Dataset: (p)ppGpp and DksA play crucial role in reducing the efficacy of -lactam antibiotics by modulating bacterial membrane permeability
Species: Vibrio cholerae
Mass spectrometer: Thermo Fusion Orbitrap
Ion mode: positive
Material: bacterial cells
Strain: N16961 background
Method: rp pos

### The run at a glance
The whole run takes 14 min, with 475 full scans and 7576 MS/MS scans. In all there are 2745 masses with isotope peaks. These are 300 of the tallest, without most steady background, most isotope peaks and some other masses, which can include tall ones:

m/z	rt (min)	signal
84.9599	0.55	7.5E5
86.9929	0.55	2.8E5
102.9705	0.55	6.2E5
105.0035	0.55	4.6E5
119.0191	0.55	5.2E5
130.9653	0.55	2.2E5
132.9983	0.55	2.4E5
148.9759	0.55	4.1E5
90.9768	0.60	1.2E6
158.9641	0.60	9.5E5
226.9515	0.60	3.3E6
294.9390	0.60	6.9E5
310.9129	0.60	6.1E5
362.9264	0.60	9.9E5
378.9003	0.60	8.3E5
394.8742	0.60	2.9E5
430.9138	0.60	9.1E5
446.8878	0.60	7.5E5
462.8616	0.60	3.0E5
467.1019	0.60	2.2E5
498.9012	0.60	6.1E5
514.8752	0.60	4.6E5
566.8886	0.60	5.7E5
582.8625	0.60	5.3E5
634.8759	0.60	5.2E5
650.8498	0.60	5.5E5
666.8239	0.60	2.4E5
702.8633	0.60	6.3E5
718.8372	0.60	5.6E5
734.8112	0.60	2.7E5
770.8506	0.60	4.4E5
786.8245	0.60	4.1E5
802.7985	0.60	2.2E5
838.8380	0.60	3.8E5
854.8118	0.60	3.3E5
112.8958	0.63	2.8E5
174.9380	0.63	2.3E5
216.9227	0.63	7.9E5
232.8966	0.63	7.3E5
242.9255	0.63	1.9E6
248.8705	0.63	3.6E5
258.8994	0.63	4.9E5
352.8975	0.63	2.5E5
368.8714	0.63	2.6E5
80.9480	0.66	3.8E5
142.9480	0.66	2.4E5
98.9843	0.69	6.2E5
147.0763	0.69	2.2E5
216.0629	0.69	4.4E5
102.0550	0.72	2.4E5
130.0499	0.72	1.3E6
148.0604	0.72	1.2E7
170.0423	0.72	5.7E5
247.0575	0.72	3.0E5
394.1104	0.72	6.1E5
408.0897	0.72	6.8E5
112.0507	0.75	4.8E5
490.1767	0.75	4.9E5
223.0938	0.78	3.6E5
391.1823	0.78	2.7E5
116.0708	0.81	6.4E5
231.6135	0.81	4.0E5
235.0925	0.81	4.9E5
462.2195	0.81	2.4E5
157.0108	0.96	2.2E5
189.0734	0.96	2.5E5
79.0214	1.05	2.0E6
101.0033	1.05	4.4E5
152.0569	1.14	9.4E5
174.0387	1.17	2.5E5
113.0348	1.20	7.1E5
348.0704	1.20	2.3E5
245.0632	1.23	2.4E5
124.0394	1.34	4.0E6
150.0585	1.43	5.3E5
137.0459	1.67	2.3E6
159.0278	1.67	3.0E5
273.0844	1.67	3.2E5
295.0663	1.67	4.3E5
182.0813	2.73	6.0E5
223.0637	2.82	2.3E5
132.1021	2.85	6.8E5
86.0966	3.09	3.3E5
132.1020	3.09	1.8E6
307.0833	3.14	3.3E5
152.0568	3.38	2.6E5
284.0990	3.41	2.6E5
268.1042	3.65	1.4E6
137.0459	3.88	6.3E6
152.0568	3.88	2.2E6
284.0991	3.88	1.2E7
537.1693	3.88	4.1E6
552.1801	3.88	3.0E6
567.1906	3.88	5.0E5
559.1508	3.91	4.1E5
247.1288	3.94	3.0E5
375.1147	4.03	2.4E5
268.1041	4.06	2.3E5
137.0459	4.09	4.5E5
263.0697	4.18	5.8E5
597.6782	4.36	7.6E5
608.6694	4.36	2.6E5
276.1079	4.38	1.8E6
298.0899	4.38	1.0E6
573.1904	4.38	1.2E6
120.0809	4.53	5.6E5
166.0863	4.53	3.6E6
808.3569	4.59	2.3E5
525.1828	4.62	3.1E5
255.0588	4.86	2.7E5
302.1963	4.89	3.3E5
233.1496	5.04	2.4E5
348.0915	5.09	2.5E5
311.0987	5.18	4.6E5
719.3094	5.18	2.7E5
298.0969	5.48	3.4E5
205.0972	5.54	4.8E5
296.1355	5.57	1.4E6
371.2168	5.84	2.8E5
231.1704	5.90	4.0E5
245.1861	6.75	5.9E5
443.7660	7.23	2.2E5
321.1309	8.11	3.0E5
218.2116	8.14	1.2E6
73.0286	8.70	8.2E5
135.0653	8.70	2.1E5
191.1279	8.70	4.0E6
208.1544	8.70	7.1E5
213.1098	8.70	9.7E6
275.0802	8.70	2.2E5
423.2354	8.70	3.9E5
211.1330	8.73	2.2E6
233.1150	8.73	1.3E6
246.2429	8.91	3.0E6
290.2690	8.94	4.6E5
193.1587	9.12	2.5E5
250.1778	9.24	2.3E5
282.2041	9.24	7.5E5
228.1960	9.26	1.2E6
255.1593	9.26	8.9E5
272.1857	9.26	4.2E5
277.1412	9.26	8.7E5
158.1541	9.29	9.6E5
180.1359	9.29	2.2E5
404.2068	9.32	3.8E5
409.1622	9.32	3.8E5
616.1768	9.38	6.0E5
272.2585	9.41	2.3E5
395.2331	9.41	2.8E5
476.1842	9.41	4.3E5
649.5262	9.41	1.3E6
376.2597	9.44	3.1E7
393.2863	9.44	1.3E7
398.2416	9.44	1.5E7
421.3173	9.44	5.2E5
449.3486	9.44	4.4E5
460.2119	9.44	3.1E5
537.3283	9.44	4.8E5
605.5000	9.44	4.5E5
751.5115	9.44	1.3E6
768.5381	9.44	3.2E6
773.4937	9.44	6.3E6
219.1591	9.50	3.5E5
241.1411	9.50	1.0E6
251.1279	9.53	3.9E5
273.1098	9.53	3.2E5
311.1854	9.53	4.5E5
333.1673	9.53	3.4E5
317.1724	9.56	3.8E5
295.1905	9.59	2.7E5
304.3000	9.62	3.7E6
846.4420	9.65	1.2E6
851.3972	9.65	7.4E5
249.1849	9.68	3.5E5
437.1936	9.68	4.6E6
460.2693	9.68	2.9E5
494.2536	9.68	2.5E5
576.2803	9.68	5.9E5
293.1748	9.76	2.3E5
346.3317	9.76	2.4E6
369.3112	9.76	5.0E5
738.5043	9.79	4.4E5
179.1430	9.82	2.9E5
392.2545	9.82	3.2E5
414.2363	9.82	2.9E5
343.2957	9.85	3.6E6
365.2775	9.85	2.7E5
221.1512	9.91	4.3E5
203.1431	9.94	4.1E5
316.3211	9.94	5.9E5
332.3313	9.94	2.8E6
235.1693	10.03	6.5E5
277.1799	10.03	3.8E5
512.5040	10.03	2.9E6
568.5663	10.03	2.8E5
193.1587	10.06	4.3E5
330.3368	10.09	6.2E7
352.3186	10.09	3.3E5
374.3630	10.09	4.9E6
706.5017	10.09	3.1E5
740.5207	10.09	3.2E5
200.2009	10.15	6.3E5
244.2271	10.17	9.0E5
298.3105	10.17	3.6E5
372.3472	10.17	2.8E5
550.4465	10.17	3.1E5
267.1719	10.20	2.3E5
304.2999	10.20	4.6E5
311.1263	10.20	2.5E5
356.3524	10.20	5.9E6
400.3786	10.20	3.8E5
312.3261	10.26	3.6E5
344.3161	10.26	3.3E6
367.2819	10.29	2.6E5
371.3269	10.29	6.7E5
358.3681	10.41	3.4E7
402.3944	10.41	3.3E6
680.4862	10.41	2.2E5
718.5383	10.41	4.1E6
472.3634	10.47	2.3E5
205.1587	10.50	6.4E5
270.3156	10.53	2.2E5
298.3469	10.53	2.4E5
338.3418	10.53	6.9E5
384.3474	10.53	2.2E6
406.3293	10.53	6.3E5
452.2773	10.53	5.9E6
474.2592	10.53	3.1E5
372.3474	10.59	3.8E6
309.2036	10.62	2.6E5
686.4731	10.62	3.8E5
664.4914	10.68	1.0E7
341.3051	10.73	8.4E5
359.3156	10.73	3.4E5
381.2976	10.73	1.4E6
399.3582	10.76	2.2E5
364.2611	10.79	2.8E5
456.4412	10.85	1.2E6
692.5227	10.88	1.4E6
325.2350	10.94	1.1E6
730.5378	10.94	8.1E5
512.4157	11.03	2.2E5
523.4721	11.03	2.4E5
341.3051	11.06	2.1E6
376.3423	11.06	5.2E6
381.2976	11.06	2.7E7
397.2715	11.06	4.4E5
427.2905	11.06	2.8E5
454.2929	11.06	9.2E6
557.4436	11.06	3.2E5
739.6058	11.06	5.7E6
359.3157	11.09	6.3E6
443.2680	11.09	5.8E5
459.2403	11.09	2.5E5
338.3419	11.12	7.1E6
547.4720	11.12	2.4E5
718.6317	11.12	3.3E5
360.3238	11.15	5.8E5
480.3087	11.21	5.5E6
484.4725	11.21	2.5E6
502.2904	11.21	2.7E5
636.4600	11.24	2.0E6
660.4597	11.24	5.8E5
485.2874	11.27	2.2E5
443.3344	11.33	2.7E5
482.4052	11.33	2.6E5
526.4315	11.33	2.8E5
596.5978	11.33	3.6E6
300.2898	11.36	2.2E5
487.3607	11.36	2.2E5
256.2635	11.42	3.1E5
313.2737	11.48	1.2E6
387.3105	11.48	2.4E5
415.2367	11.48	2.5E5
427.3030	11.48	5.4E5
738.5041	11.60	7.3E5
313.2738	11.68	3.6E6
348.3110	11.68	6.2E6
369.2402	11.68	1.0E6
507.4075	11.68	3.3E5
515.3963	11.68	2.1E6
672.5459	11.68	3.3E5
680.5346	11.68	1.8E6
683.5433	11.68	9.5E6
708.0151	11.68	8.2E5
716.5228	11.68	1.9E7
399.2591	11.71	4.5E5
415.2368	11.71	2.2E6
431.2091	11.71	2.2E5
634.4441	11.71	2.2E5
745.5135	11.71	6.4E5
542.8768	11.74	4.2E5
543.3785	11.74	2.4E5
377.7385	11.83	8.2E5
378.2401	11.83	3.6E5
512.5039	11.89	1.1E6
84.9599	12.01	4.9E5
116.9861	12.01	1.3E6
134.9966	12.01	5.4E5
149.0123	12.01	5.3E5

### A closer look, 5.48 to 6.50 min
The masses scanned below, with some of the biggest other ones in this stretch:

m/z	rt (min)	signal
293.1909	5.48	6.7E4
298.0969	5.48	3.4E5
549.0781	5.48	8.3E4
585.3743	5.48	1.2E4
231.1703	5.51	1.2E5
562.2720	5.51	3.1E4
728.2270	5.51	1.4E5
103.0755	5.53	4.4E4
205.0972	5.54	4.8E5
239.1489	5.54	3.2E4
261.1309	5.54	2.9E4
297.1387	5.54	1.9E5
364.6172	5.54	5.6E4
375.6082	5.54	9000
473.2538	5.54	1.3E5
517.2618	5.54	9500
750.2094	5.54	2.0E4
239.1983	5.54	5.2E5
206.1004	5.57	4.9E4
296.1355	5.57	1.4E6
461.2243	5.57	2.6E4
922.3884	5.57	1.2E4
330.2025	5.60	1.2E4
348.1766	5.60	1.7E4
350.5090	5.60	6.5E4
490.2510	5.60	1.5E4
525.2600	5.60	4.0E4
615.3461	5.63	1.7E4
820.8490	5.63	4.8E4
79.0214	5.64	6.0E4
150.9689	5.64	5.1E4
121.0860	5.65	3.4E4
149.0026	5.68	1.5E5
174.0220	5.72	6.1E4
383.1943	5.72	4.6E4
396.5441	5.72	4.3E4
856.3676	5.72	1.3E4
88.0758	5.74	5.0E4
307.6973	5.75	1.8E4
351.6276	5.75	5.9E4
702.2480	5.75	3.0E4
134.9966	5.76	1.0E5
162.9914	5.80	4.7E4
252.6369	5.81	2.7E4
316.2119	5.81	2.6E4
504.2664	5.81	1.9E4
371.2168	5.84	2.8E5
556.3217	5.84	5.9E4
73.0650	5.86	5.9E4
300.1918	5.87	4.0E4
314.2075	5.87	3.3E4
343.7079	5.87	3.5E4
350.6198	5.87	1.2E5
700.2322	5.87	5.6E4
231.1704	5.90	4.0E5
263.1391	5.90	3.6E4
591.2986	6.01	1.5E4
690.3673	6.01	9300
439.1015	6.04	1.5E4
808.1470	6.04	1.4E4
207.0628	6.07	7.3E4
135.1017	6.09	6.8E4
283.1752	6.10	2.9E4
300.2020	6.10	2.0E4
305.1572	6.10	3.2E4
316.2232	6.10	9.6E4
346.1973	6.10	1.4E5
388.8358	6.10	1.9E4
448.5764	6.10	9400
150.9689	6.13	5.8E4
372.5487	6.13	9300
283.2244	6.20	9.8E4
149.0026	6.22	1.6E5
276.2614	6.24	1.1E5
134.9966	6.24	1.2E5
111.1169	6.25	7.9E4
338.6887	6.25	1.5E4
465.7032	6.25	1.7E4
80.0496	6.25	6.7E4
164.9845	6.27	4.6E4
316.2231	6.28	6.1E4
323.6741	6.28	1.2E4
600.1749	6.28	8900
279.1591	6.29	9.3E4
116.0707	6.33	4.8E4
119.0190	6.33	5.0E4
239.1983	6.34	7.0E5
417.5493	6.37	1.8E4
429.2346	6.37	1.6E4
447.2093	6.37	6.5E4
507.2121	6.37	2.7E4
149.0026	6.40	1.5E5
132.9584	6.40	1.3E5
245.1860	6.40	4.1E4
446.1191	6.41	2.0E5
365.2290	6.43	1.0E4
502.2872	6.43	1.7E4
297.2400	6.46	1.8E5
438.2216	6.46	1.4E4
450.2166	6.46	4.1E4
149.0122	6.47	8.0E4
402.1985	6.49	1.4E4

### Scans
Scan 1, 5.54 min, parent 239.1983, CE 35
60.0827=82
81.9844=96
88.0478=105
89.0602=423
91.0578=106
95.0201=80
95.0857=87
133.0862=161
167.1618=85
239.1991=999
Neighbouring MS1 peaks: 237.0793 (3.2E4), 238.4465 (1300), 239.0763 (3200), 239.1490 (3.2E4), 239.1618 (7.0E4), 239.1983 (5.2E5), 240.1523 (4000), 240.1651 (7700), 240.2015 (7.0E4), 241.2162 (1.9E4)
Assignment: Composition C13H28NaO2+; not identified further. This ion alone may not settle the call.

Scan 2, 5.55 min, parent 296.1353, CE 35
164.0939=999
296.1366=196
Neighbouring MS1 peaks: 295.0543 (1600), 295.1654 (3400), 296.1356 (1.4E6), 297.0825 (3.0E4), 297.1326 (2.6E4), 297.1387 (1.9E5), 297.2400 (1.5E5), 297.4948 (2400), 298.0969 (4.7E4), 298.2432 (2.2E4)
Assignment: [M+H]+ of C12H17N5O4; a weak lead is N6,N6-Dimethyladenosine, CN(C)c1ncnc2c1ncn2C1OC(CO)C(O)C1O or something close to it. A better scan would help confirm this.
Annotated peaks:
- 164.0939: C7H10N5+
- 296.1366: C12H18N5O4+ precursor
Ranked candidates for C12H17N5O4 [M+H]+:
- N6,N6-Dimethyladenosine, CN(C)c1ncnc2c1ncn2C1OC(CO)C(O)C1O (0.28)
- none of these (0.72)

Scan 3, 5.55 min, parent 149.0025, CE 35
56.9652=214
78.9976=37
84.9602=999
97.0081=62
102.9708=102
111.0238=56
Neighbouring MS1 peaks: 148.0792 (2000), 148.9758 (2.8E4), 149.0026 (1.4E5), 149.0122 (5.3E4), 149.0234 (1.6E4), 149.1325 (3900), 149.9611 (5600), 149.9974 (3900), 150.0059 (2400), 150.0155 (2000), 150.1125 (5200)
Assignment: Reads as calcium adduct ion (CaC5H5N2O+).

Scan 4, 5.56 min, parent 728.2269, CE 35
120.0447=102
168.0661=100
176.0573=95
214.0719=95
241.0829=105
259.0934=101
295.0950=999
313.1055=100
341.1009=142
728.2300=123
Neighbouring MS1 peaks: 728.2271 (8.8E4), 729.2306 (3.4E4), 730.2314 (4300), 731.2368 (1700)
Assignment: C30H34N9O13+; most likely C30H33N9O13 as [M+H]+. No structure assigned.
Annotated peaks:
- 120.0447: C7H6NO+
- 168.0661: C8H10NO3+
- 176.0573: C7H6N5O+
- 214.0719: C9H12NO5+
- 241.0829: C10H13N2O5+
- 259.0934: C10H15N2O6+
- 295.0950: C14H11N6O2+
- 341.1009: C15H13N6O4+
- 728.2300: C30H34N9O13+ precursor
Ranked candidates for C30H33N9O13 [M+H]+:
- Nc1nc2ncc(CN(C=O)c3ccc(C(=O)NC(CCC(=O)NC(CCC(=O)NC(CCC(=O)O)C(=O)O)C(=O)O)C(=O)O)cc3)nc2c(=O)[nH]1 (0.15)
- none of these (0.85)

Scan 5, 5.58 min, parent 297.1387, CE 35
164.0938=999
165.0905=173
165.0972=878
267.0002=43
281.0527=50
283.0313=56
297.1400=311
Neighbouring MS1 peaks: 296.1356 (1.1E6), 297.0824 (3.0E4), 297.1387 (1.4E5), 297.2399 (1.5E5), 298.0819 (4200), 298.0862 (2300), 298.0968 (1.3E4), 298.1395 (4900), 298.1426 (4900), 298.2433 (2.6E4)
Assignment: [M+H]+ of C12H17N5O4; a weak lead is N6,N6-Dimethyladenosine, CN(C)c1ncnc2c1ncn2C1OC(CO)C(O)C1O or something close to it. Likely class: Purine nucleosides. What was isolated is the M+1 isotope of that ion. The spectrum may be mixed.

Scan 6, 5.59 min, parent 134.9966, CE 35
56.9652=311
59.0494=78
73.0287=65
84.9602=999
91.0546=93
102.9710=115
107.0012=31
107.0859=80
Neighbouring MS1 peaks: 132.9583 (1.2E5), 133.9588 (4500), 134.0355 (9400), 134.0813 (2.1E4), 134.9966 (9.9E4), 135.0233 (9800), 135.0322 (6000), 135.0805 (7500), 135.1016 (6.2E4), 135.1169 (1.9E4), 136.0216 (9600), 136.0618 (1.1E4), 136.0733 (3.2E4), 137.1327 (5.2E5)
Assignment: Reads as calcium adduct ion (CaC2H7O4+). The spectrum may be mixed.

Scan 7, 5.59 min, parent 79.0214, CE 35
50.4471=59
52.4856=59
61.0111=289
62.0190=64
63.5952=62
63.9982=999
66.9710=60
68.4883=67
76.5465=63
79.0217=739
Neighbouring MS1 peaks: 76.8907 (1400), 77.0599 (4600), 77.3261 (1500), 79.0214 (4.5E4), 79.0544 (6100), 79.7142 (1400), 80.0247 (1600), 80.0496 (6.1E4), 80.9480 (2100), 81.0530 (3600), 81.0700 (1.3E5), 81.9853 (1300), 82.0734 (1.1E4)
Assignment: Best structure, with high confidence: Dimethyl sulfoxide, C[S+](C)[O-] (C2H6OS, [M+H]+).
Annotated peaks:
- 61.0111: C2H5S+ (H2O lost)
- 79.0217: C2H7OS+ precursor
Ranked candidates for C2H6OS [M+H]+:
- Dimethyl sulfoxide, C[S+](C)[O-] (0.90)
- none of these (0.10)

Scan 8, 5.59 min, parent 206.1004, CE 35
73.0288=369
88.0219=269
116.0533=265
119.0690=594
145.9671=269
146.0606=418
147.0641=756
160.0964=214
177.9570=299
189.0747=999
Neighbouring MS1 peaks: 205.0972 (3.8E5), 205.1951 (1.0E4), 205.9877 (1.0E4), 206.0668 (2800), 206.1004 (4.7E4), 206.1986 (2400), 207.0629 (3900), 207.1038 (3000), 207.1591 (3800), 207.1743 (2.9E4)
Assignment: Composition C11H13N2O2+; not identified further. What was isolated is the M+1 isotope of that ion.

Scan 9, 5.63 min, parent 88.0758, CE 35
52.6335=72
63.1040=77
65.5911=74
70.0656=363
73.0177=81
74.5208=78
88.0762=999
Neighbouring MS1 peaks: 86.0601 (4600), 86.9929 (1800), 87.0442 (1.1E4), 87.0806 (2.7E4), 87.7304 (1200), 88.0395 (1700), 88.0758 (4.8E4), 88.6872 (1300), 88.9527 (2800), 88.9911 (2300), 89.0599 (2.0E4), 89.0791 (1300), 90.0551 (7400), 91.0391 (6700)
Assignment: Composition C4H10NO+; not identified further. A better scan would help confirm this.

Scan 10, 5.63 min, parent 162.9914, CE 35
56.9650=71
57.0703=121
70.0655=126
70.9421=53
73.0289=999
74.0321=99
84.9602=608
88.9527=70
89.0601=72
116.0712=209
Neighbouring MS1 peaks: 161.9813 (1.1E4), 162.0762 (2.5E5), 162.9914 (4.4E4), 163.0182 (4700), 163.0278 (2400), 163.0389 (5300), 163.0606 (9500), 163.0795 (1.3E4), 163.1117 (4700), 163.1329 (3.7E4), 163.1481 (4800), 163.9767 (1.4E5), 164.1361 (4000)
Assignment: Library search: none. Formula: undetermined. The spectrum may be mixed.

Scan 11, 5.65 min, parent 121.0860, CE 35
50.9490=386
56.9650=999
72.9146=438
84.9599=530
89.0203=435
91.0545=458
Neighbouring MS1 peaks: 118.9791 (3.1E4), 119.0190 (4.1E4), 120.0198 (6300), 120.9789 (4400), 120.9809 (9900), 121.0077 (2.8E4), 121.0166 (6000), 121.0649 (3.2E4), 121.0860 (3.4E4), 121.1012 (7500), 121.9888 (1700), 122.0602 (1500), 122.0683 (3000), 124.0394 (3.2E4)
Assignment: Tentative composition C5H13O3+. A better scan would help confirm this. Some main peaks are unassigned, so the spectrum may be mixed. The spectrum may be mixed.

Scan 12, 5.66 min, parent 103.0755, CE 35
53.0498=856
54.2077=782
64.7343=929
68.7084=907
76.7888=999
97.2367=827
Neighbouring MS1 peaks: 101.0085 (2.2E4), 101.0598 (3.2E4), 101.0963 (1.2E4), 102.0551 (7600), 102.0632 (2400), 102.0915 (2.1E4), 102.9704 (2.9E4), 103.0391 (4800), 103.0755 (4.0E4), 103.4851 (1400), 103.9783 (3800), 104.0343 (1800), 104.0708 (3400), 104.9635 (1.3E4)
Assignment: Tentative composition C5H11O2+. A better scan would help confirm this. Some main peaks are unassigned, so the spectrum may be mixed.

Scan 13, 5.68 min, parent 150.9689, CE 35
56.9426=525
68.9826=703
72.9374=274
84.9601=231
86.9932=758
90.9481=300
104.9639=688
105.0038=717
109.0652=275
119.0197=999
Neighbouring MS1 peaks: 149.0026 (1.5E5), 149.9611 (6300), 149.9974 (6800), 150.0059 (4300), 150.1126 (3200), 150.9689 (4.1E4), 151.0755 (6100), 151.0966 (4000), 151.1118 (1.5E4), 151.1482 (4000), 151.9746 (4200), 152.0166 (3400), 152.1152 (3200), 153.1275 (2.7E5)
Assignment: Reads as iron adduct ion (FeC2H7O4+).

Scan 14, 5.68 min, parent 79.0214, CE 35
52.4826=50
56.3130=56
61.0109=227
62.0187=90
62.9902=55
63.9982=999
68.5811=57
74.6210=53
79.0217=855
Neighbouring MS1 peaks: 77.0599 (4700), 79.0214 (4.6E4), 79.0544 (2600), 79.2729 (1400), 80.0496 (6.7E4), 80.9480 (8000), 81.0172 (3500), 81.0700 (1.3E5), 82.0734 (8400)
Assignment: Best structure, with high confidence: Dimethyl sulfoxide, C[S+](C)[O-] (C2H6OS, [M+H]+).
Annotated peaks:
- 61.0109: C2H5S+ (H2O lost)
- 62.9902: CH3OS+ (CH4 lost)
- 79.0217: C2H7OS+ precursor
Ranked candidates for C2H6OS [M+H]+:
- Dimethyl sulfoxide, C[S+](C)[O-] (0.90)
- none of these (0.10)

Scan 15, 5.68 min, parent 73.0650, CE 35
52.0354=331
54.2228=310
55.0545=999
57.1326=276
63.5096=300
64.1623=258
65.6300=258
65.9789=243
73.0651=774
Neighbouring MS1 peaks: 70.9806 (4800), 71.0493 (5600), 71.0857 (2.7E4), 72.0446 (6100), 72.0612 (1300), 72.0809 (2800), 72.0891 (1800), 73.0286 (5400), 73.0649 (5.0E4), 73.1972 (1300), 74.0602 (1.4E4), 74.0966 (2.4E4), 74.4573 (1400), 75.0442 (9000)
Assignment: Composition C4H9O+; not identified further. Some main peaks are unassigned, so the spectrum may be mixed.

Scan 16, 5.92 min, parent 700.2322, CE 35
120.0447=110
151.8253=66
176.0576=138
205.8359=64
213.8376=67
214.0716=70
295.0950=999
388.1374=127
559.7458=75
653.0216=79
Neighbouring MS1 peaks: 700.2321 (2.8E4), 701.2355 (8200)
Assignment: C29H34N9O12+; most likely C29H33N9O12 as [M+H]+. No structure assigned.
Annotated peaks:
- 120.0447: C7H6NO+
- 176.0576: C7H6N5O+
- 214.0716: C9H12NO5+
- 295.0950: C14H11N6O2+
Ranked candidates for C29H33N9O12 [M+H]+:
- Pteroyltriglutamic acid, Nc1nc(=O)c2nc(CNc3ccc(C(=O)NC(CCC(=O)NC(CCC(=O)NC(CCC(=O)O)C(=O)O)C(=O)O)C(=O)O)cc3)cnc2[nH]1 (0.45)
- Nc1nc2ncc(CNc3ccc(C(=O)NC(CCC(=O)NC(CCC(=O)O)C(=O)NC(CCC(=O)O)C(=O)O)C(=O)O)cc3)nc2c(=O)[nH]1 (0.05)
- Nc1nc2ncc(CNc3ccc(C(=O)NC(CCC(=O)OC(=O)C(N)CCC(=O)O)C(=O)OC(=O)C(N)CCC(=O)O)cc3)nc2c(=O)[nH]1 (0.04)
- Nc1nc2ncc(CNc3ccc(C(=O)NC(CCC(=O)O)C(=O)NC(CCC(=O)O)C(=O)NC(CCC(=O)O)C(=O)O)cc3)nc2c(=O)[nH]1 (0.04)
- none of these (0.42)

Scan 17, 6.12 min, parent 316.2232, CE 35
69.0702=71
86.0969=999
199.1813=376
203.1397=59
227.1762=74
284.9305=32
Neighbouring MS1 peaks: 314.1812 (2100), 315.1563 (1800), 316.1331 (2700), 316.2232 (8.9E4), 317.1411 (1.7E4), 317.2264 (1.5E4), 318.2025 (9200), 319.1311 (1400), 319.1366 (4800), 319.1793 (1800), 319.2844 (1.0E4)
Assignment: C15H30N3O4+; most likely C15H29N3O4 as [M+H]+. No structure assigned. Likely class: Polypeptides.
Annotated peaks:
- 69.0702: C5H9+
- 86.0969: C5H12N+
- 199.1813: C11H23N2O+
- 203.1397: C9H19N2O3+
- 227.1762: C12H23N2O2+ (C3H7NO2 lost)
Ranked candidates for C15H29N3O4 [M+H]+:
- Ile-Ile-Ala, CCC(C)C(N)C(=O)NC(C(=O)NC(C)C(=O)O)C(C)CC (0.09)
- Leu-Leu-Ala, CC(C)CC(N)C(=O)NC(CC(C)C)C(=O)NC(C)C(=O)O (0.06)
- Ile-Leu-Ala, CCC(C)C(N)C(=O)NC(CC(C)C)C(=O)NC(C)C(=O)O (0.06)
- Leu-Ile-Ala, CCC(C)C(NC(=O)C(N)CC(C)C)C(=O)NC(C)C(=O)O (0.05)
- none of these (0.74)

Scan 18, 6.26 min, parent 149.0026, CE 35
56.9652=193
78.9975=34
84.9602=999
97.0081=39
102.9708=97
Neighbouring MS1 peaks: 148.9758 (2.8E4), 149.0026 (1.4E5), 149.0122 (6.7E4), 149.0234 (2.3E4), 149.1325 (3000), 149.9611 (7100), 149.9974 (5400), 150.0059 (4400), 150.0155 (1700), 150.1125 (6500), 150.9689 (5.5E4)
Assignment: Reads as calcium adduct ion (CaC5H5N2O+).

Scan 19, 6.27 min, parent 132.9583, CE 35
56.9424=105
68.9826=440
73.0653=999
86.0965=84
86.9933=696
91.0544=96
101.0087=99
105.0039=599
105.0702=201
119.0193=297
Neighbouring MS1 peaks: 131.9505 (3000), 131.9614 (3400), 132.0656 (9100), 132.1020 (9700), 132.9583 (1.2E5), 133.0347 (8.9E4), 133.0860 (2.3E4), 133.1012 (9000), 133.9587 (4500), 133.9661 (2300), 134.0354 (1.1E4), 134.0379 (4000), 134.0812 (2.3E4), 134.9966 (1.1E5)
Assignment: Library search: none. Formula: undetermined.

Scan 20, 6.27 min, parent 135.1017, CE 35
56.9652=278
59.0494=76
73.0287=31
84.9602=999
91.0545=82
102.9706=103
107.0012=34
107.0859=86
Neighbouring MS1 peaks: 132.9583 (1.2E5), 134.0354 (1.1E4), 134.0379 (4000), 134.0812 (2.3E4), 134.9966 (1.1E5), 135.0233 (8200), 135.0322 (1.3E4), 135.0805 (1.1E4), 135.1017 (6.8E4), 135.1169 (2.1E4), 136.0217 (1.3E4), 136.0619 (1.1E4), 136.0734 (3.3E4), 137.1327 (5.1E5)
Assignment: Tentative composition C6H15O3+. Some main peaks are unassigned, so the spectrum may be mixed. The spectrum may be mixed.

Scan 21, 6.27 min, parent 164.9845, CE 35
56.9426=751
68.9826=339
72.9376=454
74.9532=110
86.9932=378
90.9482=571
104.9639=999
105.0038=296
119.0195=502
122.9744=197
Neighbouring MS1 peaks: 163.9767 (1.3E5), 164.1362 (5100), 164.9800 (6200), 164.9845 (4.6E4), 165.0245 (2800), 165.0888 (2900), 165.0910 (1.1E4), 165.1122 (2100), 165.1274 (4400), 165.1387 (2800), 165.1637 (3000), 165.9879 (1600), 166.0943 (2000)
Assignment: Likely inorganic or metal-containing ion.

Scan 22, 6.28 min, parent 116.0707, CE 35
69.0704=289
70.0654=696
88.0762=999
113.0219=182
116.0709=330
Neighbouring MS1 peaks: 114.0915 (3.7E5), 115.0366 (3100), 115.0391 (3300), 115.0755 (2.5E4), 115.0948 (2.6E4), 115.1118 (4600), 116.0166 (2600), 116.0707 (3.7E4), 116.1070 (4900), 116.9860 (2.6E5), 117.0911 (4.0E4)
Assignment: C5H10NO2+; most likely C5H9NO2 as [M+H]+. No structure assigned.
Annotated peaks:
- 70.0654: C4H8N+ (CH2O2 lost)
- 88.0762: C4H10NO+ (CO lost)
- 116.0709: C5H10NO2+ precursor
Ranked candidates:
- N-Formylmorpholine, O=CN1CCOCC1 as [M+H]+ (0.05)
- N-Lactoyl ethanolamine, CC(O)C(=O)NCCO as [M+H-H2O]+ (0.05)
- none of these (0.90)

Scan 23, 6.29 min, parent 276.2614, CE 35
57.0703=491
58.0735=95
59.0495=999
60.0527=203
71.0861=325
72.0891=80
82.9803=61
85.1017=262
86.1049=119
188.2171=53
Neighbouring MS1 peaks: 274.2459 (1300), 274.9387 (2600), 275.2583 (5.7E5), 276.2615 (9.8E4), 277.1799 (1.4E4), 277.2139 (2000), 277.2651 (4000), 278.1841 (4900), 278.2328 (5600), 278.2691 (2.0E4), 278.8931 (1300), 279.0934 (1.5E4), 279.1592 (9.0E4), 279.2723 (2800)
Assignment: C16H35O3+; most likely C16H34O3 as [M+H]+. No structure assigned. What was isolated is the M+1 isotope of that ion.

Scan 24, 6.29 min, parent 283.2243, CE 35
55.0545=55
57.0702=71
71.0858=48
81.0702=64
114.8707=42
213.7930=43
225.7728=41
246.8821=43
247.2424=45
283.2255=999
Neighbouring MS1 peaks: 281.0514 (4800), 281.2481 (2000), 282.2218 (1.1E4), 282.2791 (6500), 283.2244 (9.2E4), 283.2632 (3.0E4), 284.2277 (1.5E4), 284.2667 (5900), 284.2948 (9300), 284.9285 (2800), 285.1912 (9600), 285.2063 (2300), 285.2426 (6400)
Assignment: Composition C15H32NaO3+; not identified further. This ion alone may not settle the call.

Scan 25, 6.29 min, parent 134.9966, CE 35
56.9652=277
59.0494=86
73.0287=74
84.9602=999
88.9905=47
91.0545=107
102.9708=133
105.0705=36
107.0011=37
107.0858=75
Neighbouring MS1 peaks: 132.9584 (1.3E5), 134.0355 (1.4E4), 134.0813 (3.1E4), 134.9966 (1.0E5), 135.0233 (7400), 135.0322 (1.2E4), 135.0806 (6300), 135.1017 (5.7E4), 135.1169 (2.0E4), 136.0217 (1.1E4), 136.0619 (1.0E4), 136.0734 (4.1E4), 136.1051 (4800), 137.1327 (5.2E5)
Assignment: Reads as calcium adduct ion (CaC2H7O4+). The spectrum may be mixed.

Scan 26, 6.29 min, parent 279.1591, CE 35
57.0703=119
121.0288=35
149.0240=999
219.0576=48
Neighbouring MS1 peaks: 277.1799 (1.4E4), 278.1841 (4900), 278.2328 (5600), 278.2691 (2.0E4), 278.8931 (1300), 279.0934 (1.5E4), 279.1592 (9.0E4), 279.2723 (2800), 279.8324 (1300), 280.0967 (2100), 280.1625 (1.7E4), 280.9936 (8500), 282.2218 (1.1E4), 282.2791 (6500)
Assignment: Likely Dibutyl phthalate, CCCCOC(=O)c1ccccc1C(=O)OCCCC or a close isomer (C16H22O4, [M+H]+).
Annotated peaks:
- 57.0703: C4H9+
- 149.0240: C8H5O3+

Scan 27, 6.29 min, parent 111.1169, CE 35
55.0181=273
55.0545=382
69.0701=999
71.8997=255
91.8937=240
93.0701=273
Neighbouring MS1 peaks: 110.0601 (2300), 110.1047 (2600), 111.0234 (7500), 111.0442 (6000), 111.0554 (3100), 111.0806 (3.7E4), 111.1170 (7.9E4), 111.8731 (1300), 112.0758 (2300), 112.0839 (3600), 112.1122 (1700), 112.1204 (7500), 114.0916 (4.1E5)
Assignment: Composition C8H15+; not identified further. A better scan would help confirm this.
Annotated peaks:
- 55.0545: C4H7+ (C4H8 lost)
- 69.0701: C5H9+ (C3H6 lost)

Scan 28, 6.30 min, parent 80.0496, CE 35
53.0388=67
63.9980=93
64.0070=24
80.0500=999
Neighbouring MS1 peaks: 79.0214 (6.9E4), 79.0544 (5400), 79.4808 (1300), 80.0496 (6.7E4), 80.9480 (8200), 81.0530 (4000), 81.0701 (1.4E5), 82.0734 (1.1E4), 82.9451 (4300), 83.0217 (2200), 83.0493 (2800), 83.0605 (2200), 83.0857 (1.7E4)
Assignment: Composition C5H6N+; not identified further. A better scan would help confirm this.

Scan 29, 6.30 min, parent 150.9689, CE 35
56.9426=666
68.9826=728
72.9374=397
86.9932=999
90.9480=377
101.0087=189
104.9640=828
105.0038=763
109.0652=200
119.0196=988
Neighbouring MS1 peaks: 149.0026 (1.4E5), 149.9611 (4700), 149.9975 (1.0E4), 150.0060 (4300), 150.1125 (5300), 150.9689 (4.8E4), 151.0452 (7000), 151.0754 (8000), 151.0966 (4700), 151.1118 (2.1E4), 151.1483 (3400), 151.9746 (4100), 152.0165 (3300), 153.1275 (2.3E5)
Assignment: Reads as iron adduct ion (FeC2H7O4+).

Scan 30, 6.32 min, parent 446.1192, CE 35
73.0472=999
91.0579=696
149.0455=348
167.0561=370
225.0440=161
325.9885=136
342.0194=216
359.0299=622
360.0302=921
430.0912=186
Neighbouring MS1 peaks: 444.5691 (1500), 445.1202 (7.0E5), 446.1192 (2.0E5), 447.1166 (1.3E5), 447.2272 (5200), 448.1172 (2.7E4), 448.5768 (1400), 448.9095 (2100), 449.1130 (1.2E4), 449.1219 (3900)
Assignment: Likely siloxane background ion.

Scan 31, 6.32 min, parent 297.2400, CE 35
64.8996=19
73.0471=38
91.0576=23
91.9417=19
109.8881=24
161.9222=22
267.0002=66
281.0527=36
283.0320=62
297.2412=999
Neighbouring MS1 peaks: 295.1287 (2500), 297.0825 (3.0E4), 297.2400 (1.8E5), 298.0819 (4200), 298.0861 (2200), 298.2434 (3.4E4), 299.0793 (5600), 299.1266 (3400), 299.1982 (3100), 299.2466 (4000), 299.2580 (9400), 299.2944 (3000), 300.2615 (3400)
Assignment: Composition C16H34NaO3+; not identified further. This ion alone may not settle the call.

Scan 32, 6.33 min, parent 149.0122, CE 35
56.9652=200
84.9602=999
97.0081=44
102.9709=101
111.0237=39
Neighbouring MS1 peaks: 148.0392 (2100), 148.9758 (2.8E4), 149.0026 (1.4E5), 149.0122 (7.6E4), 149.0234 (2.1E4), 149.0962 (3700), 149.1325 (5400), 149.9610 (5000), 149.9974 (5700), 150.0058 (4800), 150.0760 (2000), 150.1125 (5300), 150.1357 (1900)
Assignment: Reads as calcium adduct ion (CaC3H9O4+). The spectrum may be mixed.

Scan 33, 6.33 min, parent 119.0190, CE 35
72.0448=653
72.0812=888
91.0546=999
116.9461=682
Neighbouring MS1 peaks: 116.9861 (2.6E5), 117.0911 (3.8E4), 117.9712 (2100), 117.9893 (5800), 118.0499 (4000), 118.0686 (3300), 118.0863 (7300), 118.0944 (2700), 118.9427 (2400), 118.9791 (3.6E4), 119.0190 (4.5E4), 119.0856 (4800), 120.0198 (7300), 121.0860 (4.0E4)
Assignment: Reads as magnesium adduct ion (MgC2H7O4+). A better scan would help confirm this.

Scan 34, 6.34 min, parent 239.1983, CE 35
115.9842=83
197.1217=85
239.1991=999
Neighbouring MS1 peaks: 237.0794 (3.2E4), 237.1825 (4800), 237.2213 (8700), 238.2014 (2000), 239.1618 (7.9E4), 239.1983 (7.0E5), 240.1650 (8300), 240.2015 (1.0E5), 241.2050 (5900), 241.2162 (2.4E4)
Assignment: Tentative composition C13H28NaO2+. This ion alone may not settle the call.

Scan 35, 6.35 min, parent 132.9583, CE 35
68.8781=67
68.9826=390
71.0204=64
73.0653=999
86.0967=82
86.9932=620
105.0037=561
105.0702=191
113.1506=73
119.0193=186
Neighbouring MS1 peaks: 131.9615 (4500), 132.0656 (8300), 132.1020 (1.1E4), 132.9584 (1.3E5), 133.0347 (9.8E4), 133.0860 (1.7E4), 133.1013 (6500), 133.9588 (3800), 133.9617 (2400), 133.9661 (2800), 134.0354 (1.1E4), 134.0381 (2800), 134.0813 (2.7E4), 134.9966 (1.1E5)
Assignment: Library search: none. Formula: undetermined.

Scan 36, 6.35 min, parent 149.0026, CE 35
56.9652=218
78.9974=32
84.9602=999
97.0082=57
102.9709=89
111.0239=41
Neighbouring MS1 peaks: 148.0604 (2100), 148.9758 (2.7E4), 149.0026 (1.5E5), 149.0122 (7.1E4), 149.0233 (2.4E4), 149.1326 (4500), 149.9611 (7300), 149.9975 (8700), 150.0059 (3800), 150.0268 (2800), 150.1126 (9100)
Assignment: Reads as calcium adduct ion (CaC5H5N2O+).

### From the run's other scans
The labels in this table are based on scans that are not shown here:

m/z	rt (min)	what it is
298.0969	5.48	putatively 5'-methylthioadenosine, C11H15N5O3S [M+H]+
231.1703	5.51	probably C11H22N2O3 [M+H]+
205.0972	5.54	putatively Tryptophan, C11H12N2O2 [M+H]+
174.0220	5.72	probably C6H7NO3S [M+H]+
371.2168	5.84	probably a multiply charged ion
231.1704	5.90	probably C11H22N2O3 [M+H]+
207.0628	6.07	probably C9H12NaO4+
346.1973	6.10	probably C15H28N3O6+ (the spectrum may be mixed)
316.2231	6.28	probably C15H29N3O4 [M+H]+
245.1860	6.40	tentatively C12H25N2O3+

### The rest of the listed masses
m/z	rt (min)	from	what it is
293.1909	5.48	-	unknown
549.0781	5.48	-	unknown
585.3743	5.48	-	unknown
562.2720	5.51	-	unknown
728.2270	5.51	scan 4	probably C30H33N9O13 [M+H]+
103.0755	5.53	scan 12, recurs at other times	tentatively C5H11O2+ (the spectrum may be mixed) (perhaps background, or a peak's tail)
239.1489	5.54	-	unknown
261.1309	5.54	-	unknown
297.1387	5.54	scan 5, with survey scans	probably an isotope peak of 296.1355
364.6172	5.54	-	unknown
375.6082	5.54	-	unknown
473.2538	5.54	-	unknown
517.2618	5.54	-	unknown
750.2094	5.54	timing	probably [M+Na]+ of the molecule that gives 728.2270 (C30H33N9O13)
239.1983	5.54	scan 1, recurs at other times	probably C13H28NaO2+ (perhaps background, or a peak's tail)
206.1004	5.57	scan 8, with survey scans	probably an isotope peak of 205.0972
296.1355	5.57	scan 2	tentatively N6,N6-Dimethyladenosine or an isomer, C12H17N5O4 [M+H]+
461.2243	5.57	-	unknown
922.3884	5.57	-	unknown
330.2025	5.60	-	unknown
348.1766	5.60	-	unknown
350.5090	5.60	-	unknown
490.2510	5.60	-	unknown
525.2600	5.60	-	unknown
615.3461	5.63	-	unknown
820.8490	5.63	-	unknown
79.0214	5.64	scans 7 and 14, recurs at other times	Dimethyl sulfoxide, C2H6OS [M+H]+, usually a lab contaminant (perhaps background, or a peak's tail)
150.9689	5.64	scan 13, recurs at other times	probably an iron adduct ion (perhaps background, or a peak's tail)
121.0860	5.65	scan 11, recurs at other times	tentatively C5H13O3+ (the spectrum may be mixed) (perhaps background, or a peak's tail)
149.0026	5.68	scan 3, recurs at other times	probably a calcium adduct ion (perhaps background, or a peak's tail)
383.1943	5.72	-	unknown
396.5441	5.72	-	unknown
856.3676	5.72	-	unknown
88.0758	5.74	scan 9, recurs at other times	probably C4H10NO+ (perhaps background, or a peak's tail)
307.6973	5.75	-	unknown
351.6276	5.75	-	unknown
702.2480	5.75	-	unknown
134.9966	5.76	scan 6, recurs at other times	probably a calcium adduct ion (perhaps background, or a peak's tail)
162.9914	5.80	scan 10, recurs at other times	unknown (perhaps background, or a peak's tail)
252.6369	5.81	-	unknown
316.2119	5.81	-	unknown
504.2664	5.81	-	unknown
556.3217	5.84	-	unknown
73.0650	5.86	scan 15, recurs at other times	probably C4H9O+ (the spectrum may be mixed) (perhaps background, or a peak's tail)
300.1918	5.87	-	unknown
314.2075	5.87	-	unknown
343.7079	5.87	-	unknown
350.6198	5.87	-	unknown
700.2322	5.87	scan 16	probably C29H33N9O12 [M+H]+
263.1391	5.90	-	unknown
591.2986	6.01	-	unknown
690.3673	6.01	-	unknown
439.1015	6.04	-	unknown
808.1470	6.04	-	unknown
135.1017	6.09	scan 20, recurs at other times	tentatively C6H15O3+ (the spectrum may be mixed) (perhaps background, or a peak's tail)
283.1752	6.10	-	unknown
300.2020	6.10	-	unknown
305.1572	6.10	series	likely a PEG-type polymer or detergent, one of a series 44.026 Da apart in neutral mass
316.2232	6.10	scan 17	probably C15H29N3O4 [M+H]+
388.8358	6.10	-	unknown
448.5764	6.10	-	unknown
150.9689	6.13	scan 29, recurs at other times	probably an iron adduct ion (perhaps background, or a peak's tail)
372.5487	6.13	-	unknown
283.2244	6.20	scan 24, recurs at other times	probably C15H32NaO3+ (perhaps background, or a peak's tail)
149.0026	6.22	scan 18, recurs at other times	probably a calcium adduct ion (perhaps background, or a peak's tail)
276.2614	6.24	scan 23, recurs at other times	perhaps an isotope peak of C16H35O3+ (perhaps background, or a peak's tail)
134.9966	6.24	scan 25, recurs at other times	probably a calcium adduct ion (perhaps background, or a peak's tail)
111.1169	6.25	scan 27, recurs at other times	probably C8H15+ (perhaps background, or a peak's tail)
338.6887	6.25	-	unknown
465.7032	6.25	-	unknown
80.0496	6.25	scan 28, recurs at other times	probably C5H6N+ (perhaps background, or a peak's tail)
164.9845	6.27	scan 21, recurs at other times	probably an inorganic or metal-containing ion (perhaps background, or a peak's tail)
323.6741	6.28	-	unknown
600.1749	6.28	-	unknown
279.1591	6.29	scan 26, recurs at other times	likely Dibutyl phthalate or an isomer, C16H22O4 [M+H]+, usually a lab contaminant (perhaps background, or a peak's tail)
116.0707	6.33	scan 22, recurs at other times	probably C5H9NO2 [M+H]+ (perhaps background, or a peak's tail)
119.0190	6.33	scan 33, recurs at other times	probably a magnesium adduct ion (perhaps background, or a peak's tail)
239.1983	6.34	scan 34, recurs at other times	tentatively C13H28NaO2+ (perhaps background, or a peak's tail)
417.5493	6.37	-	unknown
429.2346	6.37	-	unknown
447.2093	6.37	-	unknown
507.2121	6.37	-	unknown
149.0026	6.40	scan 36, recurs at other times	probably a calcium adduct ion (perhaps background, or a peak's tail)
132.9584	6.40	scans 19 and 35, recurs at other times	unknown (perhaps background, or a peak's tail)
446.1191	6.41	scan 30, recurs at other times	probably a siloxane background ion (perhaps background, or a peak's tail)
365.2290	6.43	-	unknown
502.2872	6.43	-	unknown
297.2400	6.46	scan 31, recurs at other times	probably C16H34NaO3+ (perhaps background, or a peak's tail)
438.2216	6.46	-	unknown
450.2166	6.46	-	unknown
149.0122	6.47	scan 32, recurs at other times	probably a calcium adduct ion (perhaps background, or a peak's tail)
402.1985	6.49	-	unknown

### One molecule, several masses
- At 5.51 min, 2 masses probably come from one molecule, C30H33N9O13: 728.2270 [M+H]+ and 750.2094 [M+Na]+.